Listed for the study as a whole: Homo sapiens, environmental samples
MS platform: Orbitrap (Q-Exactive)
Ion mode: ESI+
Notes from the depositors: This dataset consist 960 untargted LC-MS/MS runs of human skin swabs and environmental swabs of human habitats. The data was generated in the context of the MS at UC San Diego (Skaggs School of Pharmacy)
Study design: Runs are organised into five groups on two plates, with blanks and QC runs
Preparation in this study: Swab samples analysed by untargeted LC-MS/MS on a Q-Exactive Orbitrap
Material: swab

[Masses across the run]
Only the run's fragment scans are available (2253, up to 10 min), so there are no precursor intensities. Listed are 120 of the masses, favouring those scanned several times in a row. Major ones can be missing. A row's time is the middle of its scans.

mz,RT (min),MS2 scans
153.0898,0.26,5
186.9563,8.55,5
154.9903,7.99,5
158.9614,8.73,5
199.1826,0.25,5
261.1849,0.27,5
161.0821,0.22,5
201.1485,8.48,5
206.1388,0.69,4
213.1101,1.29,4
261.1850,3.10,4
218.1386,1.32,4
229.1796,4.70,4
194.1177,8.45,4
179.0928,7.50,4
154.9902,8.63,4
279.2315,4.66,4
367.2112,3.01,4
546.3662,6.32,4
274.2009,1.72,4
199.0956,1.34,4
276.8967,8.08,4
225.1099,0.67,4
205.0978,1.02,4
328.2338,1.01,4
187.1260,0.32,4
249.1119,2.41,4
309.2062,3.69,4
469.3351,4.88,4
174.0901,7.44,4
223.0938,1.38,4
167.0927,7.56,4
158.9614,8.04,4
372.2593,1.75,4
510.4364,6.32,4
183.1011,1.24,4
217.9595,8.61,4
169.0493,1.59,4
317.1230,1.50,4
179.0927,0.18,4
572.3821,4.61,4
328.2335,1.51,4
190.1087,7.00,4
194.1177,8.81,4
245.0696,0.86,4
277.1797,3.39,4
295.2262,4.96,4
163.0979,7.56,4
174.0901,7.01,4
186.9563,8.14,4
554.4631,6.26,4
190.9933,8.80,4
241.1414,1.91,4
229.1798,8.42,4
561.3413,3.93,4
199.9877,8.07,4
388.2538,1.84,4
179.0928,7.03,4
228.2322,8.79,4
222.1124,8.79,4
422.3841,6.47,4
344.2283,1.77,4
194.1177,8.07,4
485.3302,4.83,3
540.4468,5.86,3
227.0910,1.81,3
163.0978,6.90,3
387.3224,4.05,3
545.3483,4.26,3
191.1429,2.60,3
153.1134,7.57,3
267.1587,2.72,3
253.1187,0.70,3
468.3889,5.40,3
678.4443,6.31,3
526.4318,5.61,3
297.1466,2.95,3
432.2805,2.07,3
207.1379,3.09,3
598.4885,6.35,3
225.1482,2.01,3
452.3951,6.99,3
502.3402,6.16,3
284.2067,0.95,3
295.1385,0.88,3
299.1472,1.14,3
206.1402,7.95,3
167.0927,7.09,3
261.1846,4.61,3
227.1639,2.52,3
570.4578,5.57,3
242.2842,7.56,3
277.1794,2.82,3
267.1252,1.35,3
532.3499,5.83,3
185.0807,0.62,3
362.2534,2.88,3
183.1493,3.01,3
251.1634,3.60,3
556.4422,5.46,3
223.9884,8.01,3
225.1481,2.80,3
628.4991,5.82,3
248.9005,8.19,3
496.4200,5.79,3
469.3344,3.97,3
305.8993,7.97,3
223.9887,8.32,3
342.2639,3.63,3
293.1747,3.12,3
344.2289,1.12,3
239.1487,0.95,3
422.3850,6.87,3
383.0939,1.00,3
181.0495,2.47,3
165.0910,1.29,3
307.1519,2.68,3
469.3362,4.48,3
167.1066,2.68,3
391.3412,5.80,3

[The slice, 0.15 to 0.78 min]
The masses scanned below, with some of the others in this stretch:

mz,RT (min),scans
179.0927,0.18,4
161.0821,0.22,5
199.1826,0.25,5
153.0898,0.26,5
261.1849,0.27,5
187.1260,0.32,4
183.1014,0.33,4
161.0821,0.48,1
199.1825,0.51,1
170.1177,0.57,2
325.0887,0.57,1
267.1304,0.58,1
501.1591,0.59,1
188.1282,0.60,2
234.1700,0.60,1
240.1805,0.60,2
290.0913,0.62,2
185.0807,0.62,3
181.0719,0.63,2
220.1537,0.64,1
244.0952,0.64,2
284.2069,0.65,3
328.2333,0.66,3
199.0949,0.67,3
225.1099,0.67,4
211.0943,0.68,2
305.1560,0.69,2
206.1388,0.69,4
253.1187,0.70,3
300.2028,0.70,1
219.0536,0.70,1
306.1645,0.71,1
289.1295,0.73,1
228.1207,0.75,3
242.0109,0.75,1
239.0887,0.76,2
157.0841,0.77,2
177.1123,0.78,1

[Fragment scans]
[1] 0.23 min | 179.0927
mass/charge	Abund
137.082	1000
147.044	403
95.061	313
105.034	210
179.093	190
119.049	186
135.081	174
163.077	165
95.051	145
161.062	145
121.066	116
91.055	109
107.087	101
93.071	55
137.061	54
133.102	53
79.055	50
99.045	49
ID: Ion formula probably C8H11N4O+. A better scan would help confirm this.

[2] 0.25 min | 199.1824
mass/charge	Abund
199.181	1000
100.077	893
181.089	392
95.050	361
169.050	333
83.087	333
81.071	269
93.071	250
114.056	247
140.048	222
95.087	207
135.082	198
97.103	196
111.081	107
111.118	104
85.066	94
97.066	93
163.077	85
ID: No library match. Formula: undetermined.

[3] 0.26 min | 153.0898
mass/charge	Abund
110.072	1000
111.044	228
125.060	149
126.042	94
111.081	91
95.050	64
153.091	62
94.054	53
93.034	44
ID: C9H13O2+; most likely C9H12O2 as [M+H]+. No structure assigned.

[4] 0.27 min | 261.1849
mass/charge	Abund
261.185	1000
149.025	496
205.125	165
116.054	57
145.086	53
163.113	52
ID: Ion formula probably C17H25O2+. A better scan would help confirm this.

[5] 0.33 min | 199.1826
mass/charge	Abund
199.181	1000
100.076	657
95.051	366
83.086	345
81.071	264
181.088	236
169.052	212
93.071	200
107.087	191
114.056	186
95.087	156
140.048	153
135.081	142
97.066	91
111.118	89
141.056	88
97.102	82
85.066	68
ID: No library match. Formula: undetermined. By mass alone: 100.076 C5H10NO+, 83.086 C6H11+.

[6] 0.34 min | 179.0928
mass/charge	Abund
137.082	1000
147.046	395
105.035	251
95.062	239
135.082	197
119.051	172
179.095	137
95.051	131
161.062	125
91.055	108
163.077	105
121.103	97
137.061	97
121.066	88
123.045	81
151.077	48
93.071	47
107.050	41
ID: Ion formula probably C8H11N4O+. A better scan would help confirm this.

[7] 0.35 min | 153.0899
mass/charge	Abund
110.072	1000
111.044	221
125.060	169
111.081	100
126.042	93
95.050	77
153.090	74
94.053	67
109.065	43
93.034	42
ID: C9H13O2+; most likely C9H12O2 as [M+H]+. No structure assigned.

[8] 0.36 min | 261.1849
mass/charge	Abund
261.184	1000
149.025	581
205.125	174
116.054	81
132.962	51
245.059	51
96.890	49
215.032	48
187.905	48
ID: Ion formula probably C17H25O2+. A better scan would help confirm this.

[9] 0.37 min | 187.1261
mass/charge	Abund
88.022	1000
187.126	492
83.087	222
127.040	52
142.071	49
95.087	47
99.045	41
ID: [M+H]+ of C9H18N2S; best candidate, uncertain: 3-cyclohexyl-1,1-dimethylthiourea, CN(C)C(=S)NC1CCCCC1. (p = 0.65).
Peak formulas, by exact mass:
187.126 = precursor
88.022 = C3H6NS+ (C6H13N lost)
Possible structures for C9H18N2S [M+H]+ (probability):
3-cyclohexyl-1,1-dimethylthiourea, CN(C)C(=S)NC1CCCCC1: 0.65
none of these: 0.35

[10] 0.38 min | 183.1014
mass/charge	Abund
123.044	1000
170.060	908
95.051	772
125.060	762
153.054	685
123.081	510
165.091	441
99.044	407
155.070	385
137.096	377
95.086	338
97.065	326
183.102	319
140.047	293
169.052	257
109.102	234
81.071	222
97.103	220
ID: C10H15O3+; most likely C10H14O3 as [M+H]+. No structure assigned. (p = 0.85).
Peak formulas, by exact mass:
183.102 = precursor
165.091 = C10H13O2+ (H2O lost)
155.070 = C8H11O3+ (C2H4 lost)
153.054 = C8H9O3+ (C2H6 lost)
140.047 = C7H8O3+•
137.096 = C9H13O+ (CH2O2 lost)
125.060 = C7H9O2+ (C3H6O lost)
123.044 = C7H7O2+ (C3H8O lost)
99.044 = C5H7O2+ (C5H8O lost)
97.065 = C6H9O+ (C4H6O2 lost)
95.086 = C7H11+ (C3H4O3 lost)

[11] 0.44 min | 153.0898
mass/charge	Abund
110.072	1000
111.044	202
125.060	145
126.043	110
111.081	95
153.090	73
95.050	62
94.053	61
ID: C9H13O2+; most likely C9H12O2 as [M+H]+. No structure assigned.

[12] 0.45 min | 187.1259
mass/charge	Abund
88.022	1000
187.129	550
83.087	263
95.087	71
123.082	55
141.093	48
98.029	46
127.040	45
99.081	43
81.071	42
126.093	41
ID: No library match. Candidate ion formulas, none certain: C9H19N2S+, score 0.10.

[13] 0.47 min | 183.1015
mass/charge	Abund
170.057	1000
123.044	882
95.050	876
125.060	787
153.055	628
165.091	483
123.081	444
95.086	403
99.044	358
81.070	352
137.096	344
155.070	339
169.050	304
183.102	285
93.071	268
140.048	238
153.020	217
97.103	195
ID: C10H15O3+; most likely C10H14O3 as [M+H]+. No structure assigned. (p = 0.85).
Peak formulas, by exact mass:
183.102 = precursor
165.091 = C10H13O2+ (H2O lost)
155.070 = C8H11O3+ (C2H4 lost)
153.055 = C8H9O3+ (C2H6 lost)
137.096 = C9H13O+ (CH2O2 lost)
125.060 = C7H9O2+ (C3H6O lost)
123.044 = C7H7O2+ (C3H8O lost)
99.044 = C5H7O2+ (C5H8O lost)
95.086 = C7H11+ (C3H4O3 lost)
95.050 = C6H7O+ (C4H8O2 lost)
81.070 = C6H9+ (C4H6O3 lost)

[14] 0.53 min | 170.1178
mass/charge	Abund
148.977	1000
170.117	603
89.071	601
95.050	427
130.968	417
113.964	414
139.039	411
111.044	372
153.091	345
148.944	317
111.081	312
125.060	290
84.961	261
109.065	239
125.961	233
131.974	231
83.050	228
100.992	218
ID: Ion formula probably C9H16NO2+. This ion alone may not settle the call. Some main peaks are unassigned, so the spectrum may be mixed.

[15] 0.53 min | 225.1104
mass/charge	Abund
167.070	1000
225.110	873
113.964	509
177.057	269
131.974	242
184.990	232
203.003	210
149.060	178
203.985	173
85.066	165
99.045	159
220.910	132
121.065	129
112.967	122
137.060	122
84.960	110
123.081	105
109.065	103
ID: Ion formula probably C10H18NaO4+. A better scan would help confirm this.

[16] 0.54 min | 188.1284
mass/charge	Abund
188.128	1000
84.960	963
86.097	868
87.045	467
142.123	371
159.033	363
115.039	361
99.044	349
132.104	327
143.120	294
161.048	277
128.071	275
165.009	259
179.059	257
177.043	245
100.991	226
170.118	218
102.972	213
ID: C9H18NO3+; most likely C9H17NO3 as [M+H]+. No structure assigned.

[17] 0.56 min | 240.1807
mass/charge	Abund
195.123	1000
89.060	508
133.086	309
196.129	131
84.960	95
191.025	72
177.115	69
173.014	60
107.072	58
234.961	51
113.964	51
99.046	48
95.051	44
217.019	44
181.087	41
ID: [M+NH4]+ of C10H22O5, probably 3,6,9,12-Tetraoxatetradecan-1-ol, CCOCCOCCOCCOCCO. A better scan would help confirm this. (p = 0.71).
Peak formulas, by exact mass:
195.123 = C8H19O5+ (C2H7N lost)
89.060 = C4H9O2+
Possible structures for C10H22O5 [M+NH4]+ (probability):
3,6,9,12-Tetraoxatetradecan-1-ol, CCOCCOCCOCCOCCO: 0.71
none of these: 0.29

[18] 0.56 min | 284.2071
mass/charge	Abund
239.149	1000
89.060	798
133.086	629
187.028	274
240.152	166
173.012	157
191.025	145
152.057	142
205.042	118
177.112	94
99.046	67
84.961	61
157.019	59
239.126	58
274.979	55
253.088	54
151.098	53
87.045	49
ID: C12H30NO6+; most likely C12H26O6 as [M+NH4]+. No structure assigned. A better scan would help confirm this. (p = 0.79).
Peak formulas, by exact mass:
239.149 = C10H23O6+ (C2H7N lost)
133.086 = C6H13O3+
89.060 = C4H9O2+

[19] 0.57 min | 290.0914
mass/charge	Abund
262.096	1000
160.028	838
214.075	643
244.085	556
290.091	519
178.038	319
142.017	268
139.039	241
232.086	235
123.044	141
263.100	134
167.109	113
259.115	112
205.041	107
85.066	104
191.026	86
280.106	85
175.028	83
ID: Likely metal adduct ion. (p = 0.57)

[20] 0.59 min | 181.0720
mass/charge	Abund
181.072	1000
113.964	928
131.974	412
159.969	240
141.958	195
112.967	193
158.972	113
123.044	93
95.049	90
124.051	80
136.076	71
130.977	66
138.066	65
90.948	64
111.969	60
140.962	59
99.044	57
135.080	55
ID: Ion formula probably C7H9N4O2+. Some main peaks are unassigned, so the spectrum may be mixed.

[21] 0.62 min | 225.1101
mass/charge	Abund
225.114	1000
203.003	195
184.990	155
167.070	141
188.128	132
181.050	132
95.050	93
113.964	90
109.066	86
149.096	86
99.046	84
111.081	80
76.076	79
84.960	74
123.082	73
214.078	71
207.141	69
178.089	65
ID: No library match. Formula: undetermined. By mass alone: 111.081 C7H11O+, 76.076 C3H10NO+.

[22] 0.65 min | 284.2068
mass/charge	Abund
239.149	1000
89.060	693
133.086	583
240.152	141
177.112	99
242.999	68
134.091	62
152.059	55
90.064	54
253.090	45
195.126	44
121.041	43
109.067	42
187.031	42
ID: C12H30NO6+; most likely C12H26O6 as [M+NH4]+. No structure assigned. A better scan would help confirm this. (p = 0.81).
Peak formulas, by exact mass:
239.149 = C10H23O6+ (C2H7N lost)
133.086 = C6H13O3+
89.060 = C4H9O2+

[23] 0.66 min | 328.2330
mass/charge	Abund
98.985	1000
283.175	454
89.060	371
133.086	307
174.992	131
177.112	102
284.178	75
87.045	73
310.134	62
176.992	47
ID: Ion formula probably C14H34NO7+. A better scan would help confirm this. (p = 0.88).
Peak formulas, by exact mass:
283.175 = C12H27O7+ (C2H7N lost)
177.112 = C8H17O4+
133.086 = C6H13O3+
89.060 = C4H9O2+

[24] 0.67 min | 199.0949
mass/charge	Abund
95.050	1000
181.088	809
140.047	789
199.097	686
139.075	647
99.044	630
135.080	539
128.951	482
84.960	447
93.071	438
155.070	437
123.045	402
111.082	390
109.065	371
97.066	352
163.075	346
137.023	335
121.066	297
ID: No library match. Formula: undetermined. Neutral losses: 2 H2O to 163.075. By mass alone: 155.070 C8H11O3+, 135.080 C9H11O+, 123.045 C7H7O2+, 109.065 C7H9O+, 99.044 C5H7O2+, 95.050 C6H7O+.

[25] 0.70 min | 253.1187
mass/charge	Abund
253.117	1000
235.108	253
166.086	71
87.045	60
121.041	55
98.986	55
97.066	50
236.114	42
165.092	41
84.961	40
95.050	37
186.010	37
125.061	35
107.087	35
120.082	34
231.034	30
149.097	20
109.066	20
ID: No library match. Candidate ion formulas, none certain: C12H17N2O4+, score 0.49. Neutral losses: H2O to 235.108. By mass alone: 87.045 C4H7O2+.

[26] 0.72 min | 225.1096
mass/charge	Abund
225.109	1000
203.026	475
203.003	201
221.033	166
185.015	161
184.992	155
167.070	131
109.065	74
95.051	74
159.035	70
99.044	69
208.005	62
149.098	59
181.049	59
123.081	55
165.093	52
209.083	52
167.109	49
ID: C10H18NaO4+; most likely C10H18O4 as [M+Na]+. No structure assigned.

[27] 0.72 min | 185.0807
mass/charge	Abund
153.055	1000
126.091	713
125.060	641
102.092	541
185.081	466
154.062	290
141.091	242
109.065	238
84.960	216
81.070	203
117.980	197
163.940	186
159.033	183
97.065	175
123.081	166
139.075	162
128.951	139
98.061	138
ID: C9H13O4+; most likely C9H12O4 as [M+H]+. No structure assigned. (p = 0.80).
Peak formulas, by exact mass:
185.081 = precursor
154.062 = C8H10O3+•
153.055 = C8H9O3+ (CH4O lost)
141.091 = C8H13O2+ (CO2 lost)
139.075 = C8H11O2+ (CH2O2 lost)
125.060 = C7H9O2+ (C2H4O2 lost)
109.065 = C7H9O+ (C2H4O3 lost)
97.065 = C6H9O+ (C3H4O3 lost)
81.070 = C6H9+ (C3H4O4 lost)

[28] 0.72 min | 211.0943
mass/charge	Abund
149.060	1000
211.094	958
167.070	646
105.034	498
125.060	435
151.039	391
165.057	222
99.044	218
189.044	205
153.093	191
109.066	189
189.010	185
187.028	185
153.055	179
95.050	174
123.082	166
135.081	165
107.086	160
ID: Ion formula probably C9H16NaO4+. A better scan would help confirm this.

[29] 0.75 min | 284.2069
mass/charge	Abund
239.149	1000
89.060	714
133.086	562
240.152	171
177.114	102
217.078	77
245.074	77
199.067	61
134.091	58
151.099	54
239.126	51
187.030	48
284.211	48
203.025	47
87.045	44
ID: C12H30NO6+; most likely C12H26O6 as [M+NH4]+. No structure assigned. A better scan would help confirm this. (p = 0.81).
Peak formulas, by exact mass:
239.149 = C10H23O6+ (C2H7N lost)
133.086 = C6H13O3+
89.060 = C4H9O2+

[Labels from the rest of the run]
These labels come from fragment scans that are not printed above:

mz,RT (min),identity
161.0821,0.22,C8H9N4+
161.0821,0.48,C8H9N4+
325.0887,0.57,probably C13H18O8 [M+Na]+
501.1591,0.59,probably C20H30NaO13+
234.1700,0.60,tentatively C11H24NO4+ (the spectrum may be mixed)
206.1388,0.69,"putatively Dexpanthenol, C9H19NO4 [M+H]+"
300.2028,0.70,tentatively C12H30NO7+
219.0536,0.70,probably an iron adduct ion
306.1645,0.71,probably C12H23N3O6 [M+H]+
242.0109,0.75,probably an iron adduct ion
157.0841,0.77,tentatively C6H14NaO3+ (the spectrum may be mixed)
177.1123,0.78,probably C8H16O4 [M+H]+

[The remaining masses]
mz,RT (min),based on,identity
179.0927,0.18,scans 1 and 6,tentatively C8H11N4O+
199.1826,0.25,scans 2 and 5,unknown
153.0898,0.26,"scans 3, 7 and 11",probably C9H12O2 [M+H]+
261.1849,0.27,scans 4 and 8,tentatively C17H25O2+
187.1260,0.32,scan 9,"tentatively 3-cyclohexyl-1,1-dimethylthiourea, C9H18N2S [M+H]+"
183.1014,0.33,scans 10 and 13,probably C10H14O3 [M+H]+
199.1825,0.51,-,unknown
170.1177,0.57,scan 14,tentatively C9H16NO2+ (the spectrum may be mixed)
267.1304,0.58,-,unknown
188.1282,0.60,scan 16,probably C9H17NO3 [M+H]+
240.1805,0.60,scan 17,"likely 3,6,9,12-Tetraoxatetradecan-1-ol, C10H22O5 [M+NH4]+, usually a lab contaminant"
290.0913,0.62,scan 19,probably a metal adduct ion
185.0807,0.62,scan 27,probably C9H12O4 [M+H]+
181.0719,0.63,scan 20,tentatively C7H9N4O2+ (the spectrum may be mixed)
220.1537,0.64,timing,probably [M+NH4]+ of the molecule that gives 225.1099 (C10H18O4)
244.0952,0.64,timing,probably [M+K]+ of the molecule that gives 206.1388 (putatively Dexpanthenol)
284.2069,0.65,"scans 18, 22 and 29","probably C12H26O6 [M+NH4]+, in a PEG-type series, so probably a contaminant"
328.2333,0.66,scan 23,"tentatively C14H34NO7+, in a PEG-type series, so probably a contaminant"
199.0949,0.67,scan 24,unknown
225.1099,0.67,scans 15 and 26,probably C10H18O4 [M+Na]+
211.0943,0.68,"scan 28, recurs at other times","tentatively C9H16NaO4+ (perhaps background, or a peak's tail)"
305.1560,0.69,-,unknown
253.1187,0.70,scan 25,unknown
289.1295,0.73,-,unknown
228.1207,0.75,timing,probably [M+Na]+ of the molecule that gives 206.1388 (putatively Dexpanthenol)
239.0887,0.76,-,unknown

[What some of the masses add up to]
- At 0.67 min, 2 masses probably come from one molecule, C10H18O4: 225.1099 [M+Na]+ and 220.1537 [M+NH4]+.
- At 0.69 min, 3 masses probably come from one molecule, putatively Dexpanthenol (C9H19NO4): 206.1388 [M+H]+, 228.1207 [M+Na]+ and 244.0952 [M+K]+.